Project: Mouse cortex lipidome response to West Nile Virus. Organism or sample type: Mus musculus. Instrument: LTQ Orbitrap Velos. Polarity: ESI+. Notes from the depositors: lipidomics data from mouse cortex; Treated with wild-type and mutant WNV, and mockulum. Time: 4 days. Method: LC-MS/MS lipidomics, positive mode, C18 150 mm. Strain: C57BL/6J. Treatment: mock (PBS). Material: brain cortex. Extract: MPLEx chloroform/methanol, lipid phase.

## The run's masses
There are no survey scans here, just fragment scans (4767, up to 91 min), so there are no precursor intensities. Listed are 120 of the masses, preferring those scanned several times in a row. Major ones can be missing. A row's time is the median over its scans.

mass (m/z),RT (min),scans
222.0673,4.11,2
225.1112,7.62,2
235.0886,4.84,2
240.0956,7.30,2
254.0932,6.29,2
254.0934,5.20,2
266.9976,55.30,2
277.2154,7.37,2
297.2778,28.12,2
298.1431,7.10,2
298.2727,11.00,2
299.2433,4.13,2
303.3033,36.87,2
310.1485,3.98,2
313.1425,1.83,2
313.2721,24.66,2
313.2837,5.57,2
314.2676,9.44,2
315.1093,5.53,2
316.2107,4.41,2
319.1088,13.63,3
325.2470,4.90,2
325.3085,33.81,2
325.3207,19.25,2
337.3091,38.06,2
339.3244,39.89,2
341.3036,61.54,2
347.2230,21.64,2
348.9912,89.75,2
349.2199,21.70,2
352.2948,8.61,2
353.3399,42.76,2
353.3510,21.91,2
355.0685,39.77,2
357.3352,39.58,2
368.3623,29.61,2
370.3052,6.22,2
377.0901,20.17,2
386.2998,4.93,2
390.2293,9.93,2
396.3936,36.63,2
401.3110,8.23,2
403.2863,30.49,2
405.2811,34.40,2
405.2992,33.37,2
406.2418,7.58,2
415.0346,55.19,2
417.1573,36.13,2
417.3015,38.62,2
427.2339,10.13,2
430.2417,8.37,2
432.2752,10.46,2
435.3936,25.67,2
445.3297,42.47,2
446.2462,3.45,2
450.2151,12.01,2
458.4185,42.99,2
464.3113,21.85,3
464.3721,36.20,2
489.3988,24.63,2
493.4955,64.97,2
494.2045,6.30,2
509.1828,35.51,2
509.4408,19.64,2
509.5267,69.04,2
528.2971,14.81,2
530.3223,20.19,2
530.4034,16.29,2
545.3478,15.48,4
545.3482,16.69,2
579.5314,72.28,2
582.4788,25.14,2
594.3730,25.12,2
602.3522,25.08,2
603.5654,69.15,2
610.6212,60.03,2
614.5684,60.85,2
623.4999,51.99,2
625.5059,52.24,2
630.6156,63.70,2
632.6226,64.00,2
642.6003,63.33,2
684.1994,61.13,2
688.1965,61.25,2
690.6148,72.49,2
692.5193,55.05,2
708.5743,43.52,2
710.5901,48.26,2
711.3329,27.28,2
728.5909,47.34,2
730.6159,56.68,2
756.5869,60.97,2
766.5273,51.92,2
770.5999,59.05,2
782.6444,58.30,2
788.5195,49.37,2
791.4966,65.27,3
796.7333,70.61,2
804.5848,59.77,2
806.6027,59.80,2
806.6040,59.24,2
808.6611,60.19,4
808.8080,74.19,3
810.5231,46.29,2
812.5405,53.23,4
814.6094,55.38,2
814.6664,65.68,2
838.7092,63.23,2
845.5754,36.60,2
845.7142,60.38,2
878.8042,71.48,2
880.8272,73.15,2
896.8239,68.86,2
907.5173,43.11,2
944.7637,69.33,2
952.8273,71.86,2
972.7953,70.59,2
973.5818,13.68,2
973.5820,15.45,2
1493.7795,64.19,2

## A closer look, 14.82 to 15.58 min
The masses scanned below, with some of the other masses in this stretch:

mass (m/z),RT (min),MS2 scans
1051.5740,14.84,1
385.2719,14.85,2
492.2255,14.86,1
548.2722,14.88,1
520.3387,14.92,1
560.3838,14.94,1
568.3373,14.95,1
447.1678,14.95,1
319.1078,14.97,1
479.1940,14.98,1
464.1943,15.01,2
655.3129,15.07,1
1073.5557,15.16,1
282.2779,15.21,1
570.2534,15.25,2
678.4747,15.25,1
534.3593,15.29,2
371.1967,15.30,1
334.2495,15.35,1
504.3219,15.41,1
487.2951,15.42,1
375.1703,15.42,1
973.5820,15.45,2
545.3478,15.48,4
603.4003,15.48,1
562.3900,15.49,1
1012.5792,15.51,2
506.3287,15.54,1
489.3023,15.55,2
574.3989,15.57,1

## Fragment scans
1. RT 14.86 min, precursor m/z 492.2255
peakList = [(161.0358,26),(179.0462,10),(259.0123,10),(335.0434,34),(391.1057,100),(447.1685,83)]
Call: Neutral losses: C2H7N to 447.1685. Formula candidates: C22H40NO7P2+, score 0.41. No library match.

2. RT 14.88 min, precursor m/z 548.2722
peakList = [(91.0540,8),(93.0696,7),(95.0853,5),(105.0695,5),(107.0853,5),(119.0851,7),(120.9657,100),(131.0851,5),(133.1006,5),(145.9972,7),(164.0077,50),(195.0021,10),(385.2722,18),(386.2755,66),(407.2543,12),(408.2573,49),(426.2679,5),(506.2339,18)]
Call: Ion formula C27H44NNaO7P+; adduct and structure open.

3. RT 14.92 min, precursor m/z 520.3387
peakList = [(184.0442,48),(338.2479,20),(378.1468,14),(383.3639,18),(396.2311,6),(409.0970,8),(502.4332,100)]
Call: Best ion formula, uncertain: C26H51NO7P+. A better scan would help confirm this.

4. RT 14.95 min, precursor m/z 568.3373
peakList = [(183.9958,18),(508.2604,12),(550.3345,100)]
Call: Ion formula C30H51NO7P+; adduct and structure open. A better scan would help confirm this.

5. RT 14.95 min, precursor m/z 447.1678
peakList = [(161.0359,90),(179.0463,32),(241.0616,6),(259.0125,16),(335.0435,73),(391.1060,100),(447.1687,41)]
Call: Neutral losses: C4H8 to 391.1060. Formula candidates: C20H33O7P2+, score 0.42; C25H29NaO4P+, score 0.08. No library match.

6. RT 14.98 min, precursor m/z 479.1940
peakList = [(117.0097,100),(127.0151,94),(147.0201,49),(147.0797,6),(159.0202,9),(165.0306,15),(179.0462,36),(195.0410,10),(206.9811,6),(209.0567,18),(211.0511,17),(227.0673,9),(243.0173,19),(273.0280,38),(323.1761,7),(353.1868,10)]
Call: C21H37O8P2+; most likely C21H36O8P2 as [M+H]+. No structure assigned. (p = 0.80).
Chance of each structure for C21H36O8P2 [M+H]+: COP(=O)(OC)OCC1(CO)COP(Oc2ccc(C(C)(C)C)cc2C(C)(C)C)OC1 (in silico) 13% | something else 87%
Fragment ions: 127.0151 C2H8O4P+ | 147.0201 C5H8O3P+ | 147.0797 C10H11O+ | 159.0202 C6H8O3P+ | 165.0306 C5H10O4P+ | 179.0462 C6H12O4P+ | 195.0410 C6H12O5P+ | 206.9811 C2H9O7P2+ | 209.0567 C7H14O5P+ | 211.0511 C10H12O3P+ | 243.0173 C6H13O6P2+ | 273.0280 C7H15O7P2+ | 323.1761 C18H28O3P+ | 353.1868 C19H30O4P+

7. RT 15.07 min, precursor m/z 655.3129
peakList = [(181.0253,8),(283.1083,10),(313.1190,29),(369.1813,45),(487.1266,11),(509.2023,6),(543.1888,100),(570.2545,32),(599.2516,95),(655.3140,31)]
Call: Neutral losses: C4H8 to 599.2516. Formula candidates: C40H44N2NaO5+, score 0.26. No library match.

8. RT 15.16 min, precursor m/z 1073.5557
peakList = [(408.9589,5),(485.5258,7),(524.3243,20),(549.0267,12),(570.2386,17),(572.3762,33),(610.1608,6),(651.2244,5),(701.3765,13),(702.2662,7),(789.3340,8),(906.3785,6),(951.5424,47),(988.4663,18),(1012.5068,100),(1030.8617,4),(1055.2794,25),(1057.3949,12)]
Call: Ion formula C54H88N2NaO14P2+; adduct and structure open. Another ion of the same compound would help confirm this.

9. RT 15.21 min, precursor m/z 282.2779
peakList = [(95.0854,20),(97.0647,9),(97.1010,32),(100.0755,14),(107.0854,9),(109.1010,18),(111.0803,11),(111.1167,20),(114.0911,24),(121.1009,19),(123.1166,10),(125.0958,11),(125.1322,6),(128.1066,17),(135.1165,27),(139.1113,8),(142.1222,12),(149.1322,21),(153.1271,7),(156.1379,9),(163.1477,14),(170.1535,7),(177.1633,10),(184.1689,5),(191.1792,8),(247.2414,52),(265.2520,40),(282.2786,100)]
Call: A weak lead: FA 18:1 amide, C18H35NO, [M+H]+. (p = 0.53).
Fragment ions: 95.0854 C7H11+ | 97.0647 C6H9O+ | 97.1010 C7H13+ | 100.0755 C5H10NO+ | 107.0854 C8H11+ | 109.1010 C8H13+ | 111.0803 C7H11O+ | 111.1167 C8H15+ | 114.0911 C6H12NO+ | 121.1009 C9H13+ | 123.1166 C9H15+ | 125.0958 C8H13O+ | 125.1322 C9H17+ | 128.1066 C7H14NO+ | 135.1165 C10H15+ | 139.1113 C9H15O+ | 142.1222 C8H16NO+ | 149.1322 C11H17+ | 153.1271 C10H17O+ | 156.1379 C9H18NO+ | 170.1535 C10H20NO+ | 184.1689 C11H22NO+ (loss of C7H14) | 247.2414 C18H31+ (loss of H2O + NH3) | 265.2520 C18H33O+ (loss of NH3) | 282.2786 C18H36NO+ precursor

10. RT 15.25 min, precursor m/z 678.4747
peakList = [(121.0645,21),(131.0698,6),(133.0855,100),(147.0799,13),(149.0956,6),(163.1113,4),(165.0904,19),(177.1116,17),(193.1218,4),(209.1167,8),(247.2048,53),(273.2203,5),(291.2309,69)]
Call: [M+NH4]+ of C35H64O11; a weak lead is CCCCCCCCCc1ccc(OCCOCCOCCOCCOCCOCCOCCOCCOCCOCCO)cc1 or something close to it. (p = 0.53). Class: Phenol ethers.
Chance of each structure for C35H64O11 [M+NH4]+: CCCCCCCCCc1ccc(OCCOCCOCCOCCOCCOCCOCCOCCOCCOCCO)cc1 34% | CC(C)CC(C)CC(C)c1ccc(OCCOCCOCCOCCOCCOCCOCCOCCOCCOCCO)cc1 6% | CCC(C)CCC(CC)c1ccc(OCCOCCOCCOCCOCCOCCOCCOCCOCCOCCO)cc1 6% | CCCCCCC(C)(C)c1ccc(OCCOCCOCCOCCOCCOCCOCCOCCOCCOCCO)cc1 4% | CC(C)CCCCCCc1ccc(OCCOCCOCCOCCOCCOCCOCCOCCOCCOCCO)cc1 3% | something else 47%
Fragment ions: 121.0645 C8H9O+ | 131.0698 C6H11O3+ | 133.0855 C6H13O3+ | 147.0799 C10H11O+ | 149.0956 C10H13O+ | 163.1113 C11H15O+ | 165.0904 C10H13O2+ | 177.1116 C8H17O4+ | 193.1218 C12H17O2+ | 209.1167 C12H17O3+ | 247.2048 C17H27O+ | 273.2203 C19H29O+ | 291.2309 C19H31O2+

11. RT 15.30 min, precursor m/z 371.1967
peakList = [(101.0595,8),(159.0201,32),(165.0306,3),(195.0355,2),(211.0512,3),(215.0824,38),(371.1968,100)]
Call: Likely metal adduct ion. (p = 0.51)

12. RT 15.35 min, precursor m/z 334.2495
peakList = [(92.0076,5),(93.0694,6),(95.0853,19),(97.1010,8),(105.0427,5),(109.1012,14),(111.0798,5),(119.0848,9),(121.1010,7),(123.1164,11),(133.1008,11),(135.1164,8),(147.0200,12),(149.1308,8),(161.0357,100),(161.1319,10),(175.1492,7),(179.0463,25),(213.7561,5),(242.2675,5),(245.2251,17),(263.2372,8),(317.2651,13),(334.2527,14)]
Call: By mass alone: 161.1319 C12H17+, 135.1164 C10H15+, 133.1008 C10H13+, 123.1164 C9H15+, 121.1010 C9H13+, 119.0848 C9H11+, 109.1012 C8H13+, 97.1010 C7H13+, 95.0853 C7H11+, 93.0694 C7H9+. No formula scored well. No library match.

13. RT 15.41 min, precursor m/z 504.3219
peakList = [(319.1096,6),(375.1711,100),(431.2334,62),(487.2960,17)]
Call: Best ion formula, uncertain: C29H47NO4P+. (p = 0.59).
Chance of each structure for C29H43O4P [M+NH4]+: CC(C)(C)c1cc2c(c(C(C)(C)C)c1)OP(=O)(O)Oc1c(cc(C(C)(C)C)cc1C(C)(C)C)C2 47% | something else 53%
Fragment ions: 319.1096 C17H20O4P+ | 375.1711 C21H28O4P+ | 431.2334 C25H36O4P+ (loss of C4H11N) | 487.2960 C29H44O4P+ (loss of NH3)

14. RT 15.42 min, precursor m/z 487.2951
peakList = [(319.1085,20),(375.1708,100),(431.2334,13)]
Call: [M+H]+ of C29H43O4P; best candidate, uncertain: CC(C)(C)c1cc2c(c(C(C)(C)C)c1)OP(=O)(O)Oc1c(cc(C(C)(C)C)cc1C(C)(C)C)C2. (p = 0.54). Class: Organic phosphoric acids and derivatives.
Chance of each structure for C29H43O4P [M+H]+: CC(C)(C)c1cc2c(c(C(C)(C)C)c1)OP(=O)(O)Oc1c(cc(C(C)(C)C)cc1C(C)(C)C)C2 54% | CC(C)(C)c1ccc2c(C(C)(C)C)c1Cc1c(C(C)(C)C)ccc(c1C(C)(C)C)OP(=O)(O)O2 4% | COP1(=O)Oc2c(cc(C(C)(C)C)cc2C(C)(C)C)-c2cc(C(C)(C)C)cc(C(C)(C)C)c2O1 4% | CC(C)(C)c1cc2c(c(C(C)(C)C)c1)Cc1c(cc(C(C)(C)C)cc1C(C)(C)C)OP(=O)(O)O2 4% | something else 34%
Fragment ions: 319.1085 C17H20O4P+ | 375.1708 C21H28O4P+ | 431.2334 C25H36O4P+ (loss of C4H8)

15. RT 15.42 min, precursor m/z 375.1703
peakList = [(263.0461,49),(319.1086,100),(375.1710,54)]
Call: Best ion formula, uncertain: C21H28O4P+. Possibly formed in the source. (p = 0.66).
Fragment ions: 263.0461 C13H12O4P+ | 319.1086 C17H20O4P+ (loss of C4H8) | 375.1710 C21H28O4P+ precursor

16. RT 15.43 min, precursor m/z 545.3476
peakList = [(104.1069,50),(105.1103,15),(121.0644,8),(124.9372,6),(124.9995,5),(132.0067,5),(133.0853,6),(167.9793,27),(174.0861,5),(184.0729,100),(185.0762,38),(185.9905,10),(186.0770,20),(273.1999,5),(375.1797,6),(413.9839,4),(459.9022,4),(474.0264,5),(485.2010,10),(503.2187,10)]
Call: By mass alone: 121.0644 C8H9O+, 104.1069 C5H14NO+. No formula scored well. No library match.

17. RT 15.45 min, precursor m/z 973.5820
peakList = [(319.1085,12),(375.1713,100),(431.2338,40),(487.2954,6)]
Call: Elutes with scan 14, and the two masses fit one molecule, C29H43O4P, as [M+H]+ there and [2M+H]+ here. That would make the ion C58H87O8P2+.
Fragment ions: 319.1085 C17H20O4P+ | 375.1713 C21H28O4P+ | 431.2338 C25H36O4P+

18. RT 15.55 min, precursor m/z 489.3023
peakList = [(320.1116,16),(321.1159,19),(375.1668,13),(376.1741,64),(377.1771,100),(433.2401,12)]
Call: Best ion formula, uncertain: C29H44O4P+. The selected precursor is its M+2 isotope peak.

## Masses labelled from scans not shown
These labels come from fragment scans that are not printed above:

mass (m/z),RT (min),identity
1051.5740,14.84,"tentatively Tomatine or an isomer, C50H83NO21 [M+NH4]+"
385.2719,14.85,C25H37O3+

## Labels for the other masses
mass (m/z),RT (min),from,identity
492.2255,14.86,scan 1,unassigned
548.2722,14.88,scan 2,probably C27H44NNaO7P+
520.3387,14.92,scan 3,tentatively C26H51NO7P+
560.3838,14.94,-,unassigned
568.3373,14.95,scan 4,probably C30H51NO7P+
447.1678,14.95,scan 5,unassigned
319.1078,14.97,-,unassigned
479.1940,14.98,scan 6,probably C21H36O8P2 [M+H]+
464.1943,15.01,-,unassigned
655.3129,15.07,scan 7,unassigned
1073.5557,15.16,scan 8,probably C54H88N2NaO14P2+
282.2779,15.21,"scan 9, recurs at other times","tentatively FA 18:1 amide, C18H35NO [M+H]+, usually a lab contaminant (perhaps background, or a peak's tail)"
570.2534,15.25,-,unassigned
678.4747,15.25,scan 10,"tentatively CCCCCCCCCc1ccc(OCCOCCOCCOCCOCCOCCOCCOCCOCCOCCO)cc1 or an isomer, C35H64O11 [M+NH4]+, usually a lab contaminant"
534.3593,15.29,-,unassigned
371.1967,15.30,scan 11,probably a metal adduct ion
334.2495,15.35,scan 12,unassigned
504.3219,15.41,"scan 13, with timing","probably [M+NH4]+ of the molecule that gives 487.2951 (C29H43O4P), usually a lab contaminant"
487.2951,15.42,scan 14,"tentatively CC(C)(C)c1cc2c(c(C(C)(C)C)c1)OP(=O)(O)Oc1c(cc(C(C)(C)C)cc1C(C)(C)C)C2, C29H43O4P [M+H]+, usually a lab contaminant"
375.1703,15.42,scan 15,tentatively C21H28O4P+
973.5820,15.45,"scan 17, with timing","probably [2M+H]+ of the molecule that gives 487.2951 (C29H43O4P), usually a lab contaminant"
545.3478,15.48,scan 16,unassigned
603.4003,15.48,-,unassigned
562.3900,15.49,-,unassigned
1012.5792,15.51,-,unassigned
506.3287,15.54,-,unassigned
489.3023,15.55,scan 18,perhaps an isotope peak of C29H44O4P+
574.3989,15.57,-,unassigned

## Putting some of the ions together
- At 15.42 min, 3 masses probably come from one molecule, tentatively CC(C)(C)c1cc2c(c(C(C)(C)C)c1)OP(=O)(O)Oc1c(cc(C(C)(C)C)cc1C(C)(C)C)C2 (C29H43O4P), usually a lab contaminant: 487.2951 [M+H]+, 504.3219 [M+NH4]+ and 973.5820 [2M+H]+.